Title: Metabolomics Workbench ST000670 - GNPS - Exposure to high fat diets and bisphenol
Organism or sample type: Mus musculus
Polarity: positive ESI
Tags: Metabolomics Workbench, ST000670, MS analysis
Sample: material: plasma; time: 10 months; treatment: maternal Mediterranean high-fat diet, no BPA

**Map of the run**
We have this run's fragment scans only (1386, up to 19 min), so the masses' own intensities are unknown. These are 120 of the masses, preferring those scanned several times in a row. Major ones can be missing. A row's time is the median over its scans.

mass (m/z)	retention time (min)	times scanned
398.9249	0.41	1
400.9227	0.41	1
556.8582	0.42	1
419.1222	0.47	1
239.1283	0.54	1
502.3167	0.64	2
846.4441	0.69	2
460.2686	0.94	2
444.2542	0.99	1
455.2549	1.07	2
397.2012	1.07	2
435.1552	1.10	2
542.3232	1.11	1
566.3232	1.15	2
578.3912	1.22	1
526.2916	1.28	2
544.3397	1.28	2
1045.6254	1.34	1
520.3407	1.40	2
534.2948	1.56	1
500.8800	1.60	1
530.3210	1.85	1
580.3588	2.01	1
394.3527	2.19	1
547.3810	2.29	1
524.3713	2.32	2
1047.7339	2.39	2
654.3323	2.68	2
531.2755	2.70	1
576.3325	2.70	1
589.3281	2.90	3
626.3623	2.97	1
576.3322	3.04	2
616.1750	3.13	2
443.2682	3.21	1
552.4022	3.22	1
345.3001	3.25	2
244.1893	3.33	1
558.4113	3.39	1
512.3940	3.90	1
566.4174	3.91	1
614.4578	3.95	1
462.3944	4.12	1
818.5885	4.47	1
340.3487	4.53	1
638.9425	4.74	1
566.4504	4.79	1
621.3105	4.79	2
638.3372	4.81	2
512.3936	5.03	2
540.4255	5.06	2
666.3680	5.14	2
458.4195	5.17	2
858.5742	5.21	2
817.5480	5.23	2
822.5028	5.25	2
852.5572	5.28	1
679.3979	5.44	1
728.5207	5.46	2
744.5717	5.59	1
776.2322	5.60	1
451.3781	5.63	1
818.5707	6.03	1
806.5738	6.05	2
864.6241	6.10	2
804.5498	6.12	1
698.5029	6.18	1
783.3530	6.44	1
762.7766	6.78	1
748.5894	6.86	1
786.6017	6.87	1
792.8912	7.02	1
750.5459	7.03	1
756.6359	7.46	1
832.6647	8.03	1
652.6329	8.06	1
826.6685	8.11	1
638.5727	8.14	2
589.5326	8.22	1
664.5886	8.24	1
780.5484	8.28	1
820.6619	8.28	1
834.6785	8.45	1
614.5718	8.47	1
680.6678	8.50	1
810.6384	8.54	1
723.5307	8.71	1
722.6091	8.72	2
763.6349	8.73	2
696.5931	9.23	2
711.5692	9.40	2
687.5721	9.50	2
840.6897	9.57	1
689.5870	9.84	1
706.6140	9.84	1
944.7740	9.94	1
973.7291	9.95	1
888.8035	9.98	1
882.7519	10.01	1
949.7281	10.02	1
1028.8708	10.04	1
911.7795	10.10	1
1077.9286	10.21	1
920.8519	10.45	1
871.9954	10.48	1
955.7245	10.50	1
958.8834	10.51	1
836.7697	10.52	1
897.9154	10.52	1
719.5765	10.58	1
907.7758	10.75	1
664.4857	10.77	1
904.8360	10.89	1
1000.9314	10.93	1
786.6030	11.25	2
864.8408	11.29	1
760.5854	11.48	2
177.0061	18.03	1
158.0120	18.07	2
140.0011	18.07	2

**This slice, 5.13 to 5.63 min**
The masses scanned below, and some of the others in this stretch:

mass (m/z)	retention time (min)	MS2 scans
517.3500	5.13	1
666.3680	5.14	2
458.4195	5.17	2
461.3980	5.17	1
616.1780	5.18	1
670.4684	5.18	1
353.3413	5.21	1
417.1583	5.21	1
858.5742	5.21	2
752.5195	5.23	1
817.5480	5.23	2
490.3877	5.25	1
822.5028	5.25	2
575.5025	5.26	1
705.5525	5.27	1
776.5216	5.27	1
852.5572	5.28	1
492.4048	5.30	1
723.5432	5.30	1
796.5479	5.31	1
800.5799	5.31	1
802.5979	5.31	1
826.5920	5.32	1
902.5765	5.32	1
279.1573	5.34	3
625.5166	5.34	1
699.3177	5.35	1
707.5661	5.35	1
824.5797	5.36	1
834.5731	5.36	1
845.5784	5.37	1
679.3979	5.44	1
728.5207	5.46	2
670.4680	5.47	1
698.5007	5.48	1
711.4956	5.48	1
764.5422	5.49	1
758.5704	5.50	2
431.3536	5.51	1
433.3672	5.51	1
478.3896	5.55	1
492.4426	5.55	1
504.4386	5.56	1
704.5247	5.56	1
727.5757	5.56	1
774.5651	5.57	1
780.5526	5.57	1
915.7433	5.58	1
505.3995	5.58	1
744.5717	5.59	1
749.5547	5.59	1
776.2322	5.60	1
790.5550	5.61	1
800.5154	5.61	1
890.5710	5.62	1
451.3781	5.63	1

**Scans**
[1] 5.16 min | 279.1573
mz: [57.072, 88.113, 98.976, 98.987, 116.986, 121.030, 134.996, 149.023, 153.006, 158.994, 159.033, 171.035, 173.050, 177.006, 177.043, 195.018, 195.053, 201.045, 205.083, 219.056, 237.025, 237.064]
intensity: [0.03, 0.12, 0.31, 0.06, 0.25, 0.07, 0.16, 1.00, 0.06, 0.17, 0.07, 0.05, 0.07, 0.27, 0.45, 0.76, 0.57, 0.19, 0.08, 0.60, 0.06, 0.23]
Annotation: Ion C16H23O4+, likely [M+H]+ of C16H22O4; structure open. Much of the strong signal is not assigned to this ion.

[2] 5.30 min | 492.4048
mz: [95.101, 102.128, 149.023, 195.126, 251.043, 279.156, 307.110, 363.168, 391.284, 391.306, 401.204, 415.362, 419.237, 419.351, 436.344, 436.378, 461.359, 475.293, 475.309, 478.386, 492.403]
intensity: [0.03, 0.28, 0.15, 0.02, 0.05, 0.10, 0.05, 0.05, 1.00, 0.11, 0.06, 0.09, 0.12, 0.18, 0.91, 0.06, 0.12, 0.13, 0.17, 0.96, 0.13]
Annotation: Best ion formula, uncertain: C30H54NO4+. This scan alone may not settle the call. (p = 0.66).
Peak formulas, by exact mass:
- 102.128 = C6H16N+
- 149.023 = C8H5O3+
- 391.284 = C24H39O4+ (C6H15N lost)
- 419.351 = C27H47O3+ (C3H7NO lost)
- 436.344 = C26H46NO4+ (C4H8 lost)
- 436.378 = C27H50NO3+ (C3H4O lost)
- 461.359 = C29H49O4+ (CH5N lost)
- 478.386 = C29H52NO4+ (CH2 lost)
- 492.403 = precursor

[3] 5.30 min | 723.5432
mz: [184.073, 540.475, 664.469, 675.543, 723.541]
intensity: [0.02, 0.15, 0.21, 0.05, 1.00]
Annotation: Ion C39H77N2NaO6P+, likely [M+Na]+ of C39H77N2O6P; structure open. (p = 0.83). Likely class: Sphingolipids.
Peak formulas, by exact mass:
- 664.469 = C36H68NNaO6P+ (C3H9N lost)
- 723.541 = precursor

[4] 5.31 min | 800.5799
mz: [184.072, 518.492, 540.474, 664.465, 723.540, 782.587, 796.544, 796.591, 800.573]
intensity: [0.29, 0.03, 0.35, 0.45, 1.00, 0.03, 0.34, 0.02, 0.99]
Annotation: Best ion formula, uncertain: C44H83NO9P+. This scan alone may not settle the call.

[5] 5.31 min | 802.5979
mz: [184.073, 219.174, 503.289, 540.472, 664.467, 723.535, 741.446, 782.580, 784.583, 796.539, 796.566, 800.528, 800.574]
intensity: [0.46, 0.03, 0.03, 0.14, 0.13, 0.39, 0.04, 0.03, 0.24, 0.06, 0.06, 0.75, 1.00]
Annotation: Best ion formula, uncertain: C44H85NO9P+.

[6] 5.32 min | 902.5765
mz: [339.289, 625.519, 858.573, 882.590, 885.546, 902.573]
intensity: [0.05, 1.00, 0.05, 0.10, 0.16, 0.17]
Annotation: [M+NH4]+ of PI 38:5, C47H81O13P (rule-based lipid annotation).
Peak formulas, by exact mass:
- 339.289 = C21H39O3+
- 885.546 = C47H82O13P+ (NH3 lost)
- 902.573 = precursor

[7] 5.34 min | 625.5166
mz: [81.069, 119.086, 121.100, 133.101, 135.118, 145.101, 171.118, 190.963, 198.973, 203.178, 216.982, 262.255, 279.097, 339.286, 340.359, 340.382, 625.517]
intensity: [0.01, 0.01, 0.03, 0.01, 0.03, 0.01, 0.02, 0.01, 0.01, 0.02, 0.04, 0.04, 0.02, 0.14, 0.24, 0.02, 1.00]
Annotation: Likely siloxane background ion. This scan alone may not settle the call. (p = 0.93)

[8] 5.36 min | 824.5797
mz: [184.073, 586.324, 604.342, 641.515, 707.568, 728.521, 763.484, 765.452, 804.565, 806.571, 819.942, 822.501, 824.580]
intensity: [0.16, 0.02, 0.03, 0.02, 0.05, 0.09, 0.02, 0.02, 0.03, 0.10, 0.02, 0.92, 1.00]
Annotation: Best ion formula, uncertain: C46H83NO9P+.

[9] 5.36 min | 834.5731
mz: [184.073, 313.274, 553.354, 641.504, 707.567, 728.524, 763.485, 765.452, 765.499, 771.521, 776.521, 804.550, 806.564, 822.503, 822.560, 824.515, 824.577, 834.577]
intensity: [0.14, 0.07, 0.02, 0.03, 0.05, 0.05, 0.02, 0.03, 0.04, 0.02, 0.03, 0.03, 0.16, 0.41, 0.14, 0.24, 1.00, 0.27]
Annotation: Best ion formula, uncertain: C48H76N5O7+. Another ion of the same compound would help confirm this. Much of the strong signal is not assigned to this ion.

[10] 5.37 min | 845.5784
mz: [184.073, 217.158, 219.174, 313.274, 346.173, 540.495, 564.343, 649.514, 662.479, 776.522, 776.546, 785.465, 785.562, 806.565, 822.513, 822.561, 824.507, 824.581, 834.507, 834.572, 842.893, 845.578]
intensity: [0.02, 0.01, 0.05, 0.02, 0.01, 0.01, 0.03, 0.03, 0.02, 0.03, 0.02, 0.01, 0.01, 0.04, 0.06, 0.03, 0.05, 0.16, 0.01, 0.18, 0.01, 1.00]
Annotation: Best ion formula, uncertain: C48H82N2O8P+. Another ion of the same compound would help confirm this.

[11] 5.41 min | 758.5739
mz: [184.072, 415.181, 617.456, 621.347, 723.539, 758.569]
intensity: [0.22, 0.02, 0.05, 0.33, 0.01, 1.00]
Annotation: [M+H]+ of PC 34:2, C42H80NO8P (rule-based lipid annotation).
Peak formulas, by exact mass:
- 184.072 = C5H15NO4P+
- 617.456 = C34H66O7P+ (C8H15NO lost)
- 758.569 = precursor

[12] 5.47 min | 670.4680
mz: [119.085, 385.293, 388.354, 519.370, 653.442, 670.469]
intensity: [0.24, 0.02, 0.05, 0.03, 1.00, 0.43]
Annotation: Ion C40H64NO7+, likely [M+NH4]+ of C40H60O7; structure open. (p = 0.78).
Peak formulas, by exact mass:
- 119.085 = C9H11+
- 653.442 = C40H61O7+ (NH3 lost)
- 670.469 = precursor

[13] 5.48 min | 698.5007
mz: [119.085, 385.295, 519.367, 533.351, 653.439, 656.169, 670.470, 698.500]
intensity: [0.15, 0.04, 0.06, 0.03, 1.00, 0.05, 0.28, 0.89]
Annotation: Ranked ion formulas (unconfirmed): C42H68NO7+, score 0.26. Mass differences fit C2H4 to 670.470, C2H7N to 653.439.

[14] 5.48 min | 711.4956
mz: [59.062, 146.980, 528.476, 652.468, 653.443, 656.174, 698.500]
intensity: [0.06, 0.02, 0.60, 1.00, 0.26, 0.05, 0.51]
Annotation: Best ion formula, uncertain: C42H67N2O7+. Another ion of the same compound would help confirm this. (p = 0.84).
Peak formulas, by exact mass:
- 528.476 = C35H62NO2+ (C7H5NO5 lost)
- 653.443 = C40H61O7+ (C2H6N2 lost)

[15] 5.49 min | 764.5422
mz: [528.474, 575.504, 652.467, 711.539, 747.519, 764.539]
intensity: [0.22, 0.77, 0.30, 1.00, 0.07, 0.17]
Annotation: Best ion formula, uncertain: C40H79NO10P+. This scan alone may not settle the call. (p = 0.68).
Peak formulas, by exact mass:
- 575.504 = C37H67O4+
- 652.467 = C37H67NO6P+
- 747.519 = C40H76O10P+ (NH3 lost)
- 764.539 = precursor

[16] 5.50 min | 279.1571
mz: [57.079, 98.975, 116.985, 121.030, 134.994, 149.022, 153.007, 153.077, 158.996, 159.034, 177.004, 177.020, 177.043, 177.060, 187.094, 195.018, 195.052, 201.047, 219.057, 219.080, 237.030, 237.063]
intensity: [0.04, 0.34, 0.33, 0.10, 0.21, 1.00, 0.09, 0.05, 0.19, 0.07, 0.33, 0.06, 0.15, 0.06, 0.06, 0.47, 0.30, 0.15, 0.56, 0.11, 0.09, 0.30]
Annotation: Best ion formula, uncertain: C16H23O4+. This scan alone may not settle the call. Much of the strong signal is not assigned to this ion.

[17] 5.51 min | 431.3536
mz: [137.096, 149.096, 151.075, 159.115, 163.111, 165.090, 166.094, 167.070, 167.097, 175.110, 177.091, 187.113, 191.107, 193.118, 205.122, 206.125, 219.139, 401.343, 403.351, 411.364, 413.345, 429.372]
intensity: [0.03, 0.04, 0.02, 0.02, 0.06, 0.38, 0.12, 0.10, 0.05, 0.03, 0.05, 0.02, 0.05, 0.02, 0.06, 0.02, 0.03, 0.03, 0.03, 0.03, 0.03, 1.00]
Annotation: Best ion formula, uncertain: C28H47O3+. This scan alone may not settle the call.

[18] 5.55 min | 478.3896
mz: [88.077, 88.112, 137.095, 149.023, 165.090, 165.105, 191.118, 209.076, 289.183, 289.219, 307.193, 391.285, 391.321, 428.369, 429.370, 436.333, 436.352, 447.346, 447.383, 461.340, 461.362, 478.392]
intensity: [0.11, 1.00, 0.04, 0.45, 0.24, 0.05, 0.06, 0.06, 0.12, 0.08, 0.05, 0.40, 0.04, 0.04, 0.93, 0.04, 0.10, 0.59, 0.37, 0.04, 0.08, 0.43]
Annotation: Best ion formula, uncertain: C29H52NO4+. (p = 0.76).
Peak formulas, by exact mass:
- 149.023 = C8H5O3+
- 165.090 = C10H13O2+
- 307.193 = C18H27O4+ (C11H25N lost)
- 391.285 = C24H39O4+ (C5H13N lost)
- 447.346 = C28H47O4+ (CH5N lost)
- 461.362 = C29H49O4+ (NH3 lost)
- 478.392 = precursor

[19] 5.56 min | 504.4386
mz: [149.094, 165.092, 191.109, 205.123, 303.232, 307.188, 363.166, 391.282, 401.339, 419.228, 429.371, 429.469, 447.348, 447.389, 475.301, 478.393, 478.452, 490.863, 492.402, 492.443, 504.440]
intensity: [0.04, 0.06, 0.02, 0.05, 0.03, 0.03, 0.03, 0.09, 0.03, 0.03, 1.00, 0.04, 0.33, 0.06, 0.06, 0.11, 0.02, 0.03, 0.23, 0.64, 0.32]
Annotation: Ion C30H59NNaO3+, likely [M+Na]+ of C30H59NO3; structure open. (p = 0.84). Likely class: Sphingolipids. This scan alone may not settle the call.
Peak formulas, by exact mass:
- 165.092 = C10H13O2+
- 429.371 = C27H50NaO2+ (C3H9NO lost)
- 504.440 = precursor

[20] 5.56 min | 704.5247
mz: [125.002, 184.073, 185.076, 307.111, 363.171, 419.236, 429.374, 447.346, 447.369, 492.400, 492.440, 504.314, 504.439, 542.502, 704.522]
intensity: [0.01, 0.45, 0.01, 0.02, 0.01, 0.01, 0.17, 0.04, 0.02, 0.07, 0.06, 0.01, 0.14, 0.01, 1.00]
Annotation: phosphatidylcholine; PC 30:1; C38H74NO8P; [M+H]+.
Peak formulas, by exact mass:
- 184.073 = C5H15NO4P+
- 492.440 = C31H58NO3+
- 704.522 = precursor

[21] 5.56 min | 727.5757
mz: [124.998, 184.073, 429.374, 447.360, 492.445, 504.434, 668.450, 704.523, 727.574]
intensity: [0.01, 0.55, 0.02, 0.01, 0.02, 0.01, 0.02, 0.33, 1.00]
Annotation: Fragments are those of a sphingomyelin. Mass fits SM 36:3;O2, C41H79N2O6P, as [M+H]+.
Peak formulas, by exact mass:
- 184.073 = C5H15NO4P+
- 429.374 = C29H49O2+
- 727.574 = precursor

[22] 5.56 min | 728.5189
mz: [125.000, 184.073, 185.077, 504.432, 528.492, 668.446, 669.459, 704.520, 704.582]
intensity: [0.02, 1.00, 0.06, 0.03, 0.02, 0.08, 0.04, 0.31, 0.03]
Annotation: Best ion formula, uncertain: C40H75NO8P+. (p = 0.72).
Peak formulas, by exact mass:
- 184.073 = C5H15NO4P+

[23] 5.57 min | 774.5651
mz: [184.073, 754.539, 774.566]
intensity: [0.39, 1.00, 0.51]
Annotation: Best ion formula, uncertain: C42H81NO9P+.

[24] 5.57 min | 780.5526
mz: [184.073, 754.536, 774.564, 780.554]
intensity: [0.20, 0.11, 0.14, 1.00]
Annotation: Ion formula C42H80NNaO8P+; adduct and structure open. (p = 0.97) Likely class: Glycerophospholipids. Another ion of the same compound would help confirm this.

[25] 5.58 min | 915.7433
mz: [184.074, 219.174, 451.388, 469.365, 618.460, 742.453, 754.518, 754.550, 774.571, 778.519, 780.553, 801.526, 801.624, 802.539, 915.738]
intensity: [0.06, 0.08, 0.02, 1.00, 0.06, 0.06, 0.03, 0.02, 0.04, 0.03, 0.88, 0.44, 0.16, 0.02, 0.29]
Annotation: Ion formula C58H100NaO6+; adduct and structure open. This scan alone may not settle the call. Much of the strong signal is not assigned to this ion.

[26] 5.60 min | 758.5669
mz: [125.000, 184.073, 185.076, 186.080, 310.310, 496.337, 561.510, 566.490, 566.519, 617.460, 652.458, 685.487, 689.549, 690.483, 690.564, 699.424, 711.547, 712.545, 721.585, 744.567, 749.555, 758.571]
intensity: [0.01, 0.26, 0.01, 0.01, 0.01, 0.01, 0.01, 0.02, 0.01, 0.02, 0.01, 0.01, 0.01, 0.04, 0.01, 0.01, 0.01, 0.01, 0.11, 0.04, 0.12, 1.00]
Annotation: Lipid: PC 34:2 (C42H80NO8P, [M+H]+).
Peak formulas, by exact mass:
- 184.073 = C5H15NO4P+
- 566.490 = C31H69NO5P+ (C11H12O3 lost)
- 617.460 = C34H66O7P+ (C8H15NO lost)
- 758.571 = precursor

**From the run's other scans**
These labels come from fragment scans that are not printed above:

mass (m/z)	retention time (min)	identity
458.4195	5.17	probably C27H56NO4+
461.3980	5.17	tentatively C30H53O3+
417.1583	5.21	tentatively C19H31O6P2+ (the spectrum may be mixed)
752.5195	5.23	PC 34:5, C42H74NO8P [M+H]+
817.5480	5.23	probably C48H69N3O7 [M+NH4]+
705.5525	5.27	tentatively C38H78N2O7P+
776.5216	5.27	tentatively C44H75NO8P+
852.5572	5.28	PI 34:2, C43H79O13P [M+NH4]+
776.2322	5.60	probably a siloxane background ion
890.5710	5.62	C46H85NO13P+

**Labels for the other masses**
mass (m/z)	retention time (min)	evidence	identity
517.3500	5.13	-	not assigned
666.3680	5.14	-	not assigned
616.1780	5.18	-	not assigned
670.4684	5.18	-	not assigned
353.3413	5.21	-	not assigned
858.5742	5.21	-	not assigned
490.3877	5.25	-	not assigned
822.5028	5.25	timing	probably [M+Na]+ of the molecule that gives 817.5480 (C48H69N3O7)
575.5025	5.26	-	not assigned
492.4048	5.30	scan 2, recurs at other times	tentatively C30H54NO4+ (perhaps background, or a peak's tail)
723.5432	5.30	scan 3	probably C39H77N2O6P [M+Na]+
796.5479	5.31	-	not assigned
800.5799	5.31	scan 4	tentatively C44H83NO9P+
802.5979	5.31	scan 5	tentatively C44H85NO9P+
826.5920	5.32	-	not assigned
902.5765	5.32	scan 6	PI 38:5, C47H81O13P [M+NH4]+
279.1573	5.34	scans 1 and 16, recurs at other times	probably C16H22O4 [M+H]+ (the spectrum may be mixed) (perhaps background, or a peak's tail)
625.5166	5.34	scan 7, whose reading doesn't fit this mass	not assigned
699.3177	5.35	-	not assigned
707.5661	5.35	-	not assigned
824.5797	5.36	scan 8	tentatively C46H83NO9P+
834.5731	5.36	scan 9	tentatively C48H76N5O7+ (the spectrum may be mixed)
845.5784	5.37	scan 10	tentatively C48H82N2O8P+
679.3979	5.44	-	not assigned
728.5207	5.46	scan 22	tentatively C40H75NO8P+
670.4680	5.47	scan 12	probably C40H60O7 [M+NH4]+
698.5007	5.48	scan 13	not assigned
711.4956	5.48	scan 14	tentatively C42H67N2O7+
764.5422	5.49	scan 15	tentatively C40H79NO10P+
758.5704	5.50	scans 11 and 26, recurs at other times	PC 34:2, C42H80NO8P [M+H]+ (perhaps background, or a peak's tail)
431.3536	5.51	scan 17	tentatively C28H47O3+
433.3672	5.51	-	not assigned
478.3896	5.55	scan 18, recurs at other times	tentatively C29H52NO4+ (perhaps background, or a peak's tail)
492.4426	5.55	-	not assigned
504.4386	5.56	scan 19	probably C30H59NO3 [M+Na]+
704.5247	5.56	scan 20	PC 30:1, C38H74NO8P [M+H]+
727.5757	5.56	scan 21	SM 36:3;O2, C41H79N2O6P [M+H]+
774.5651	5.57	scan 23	tentatively C42H81NO9P+
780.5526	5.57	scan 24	probably C42H80NNaO8P+
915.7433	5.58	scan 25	probably C58H100NaO6+ (the spectrum may be mixed)
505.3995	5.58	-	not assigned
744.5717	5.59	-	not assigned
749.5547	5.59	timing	probably [M+Na]+ of the molecule that gives 727.5757 (SM 36:3;O2)
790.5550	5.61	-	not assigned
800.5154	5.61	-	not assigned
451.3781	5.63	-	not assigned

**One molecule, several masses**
- At 5.23 min, 2 masses probably come from one molecule, C48H69N3O7: 817.5480 [M+NH4]+ and 822.5028 [M+Na]+.
- At 5.56 min, 2 masses probably come from one molecule, SM 36:3;O2 (C41H79N2O6P): 727.5757 [M+H]+ and 749.5547 [M+Na]+.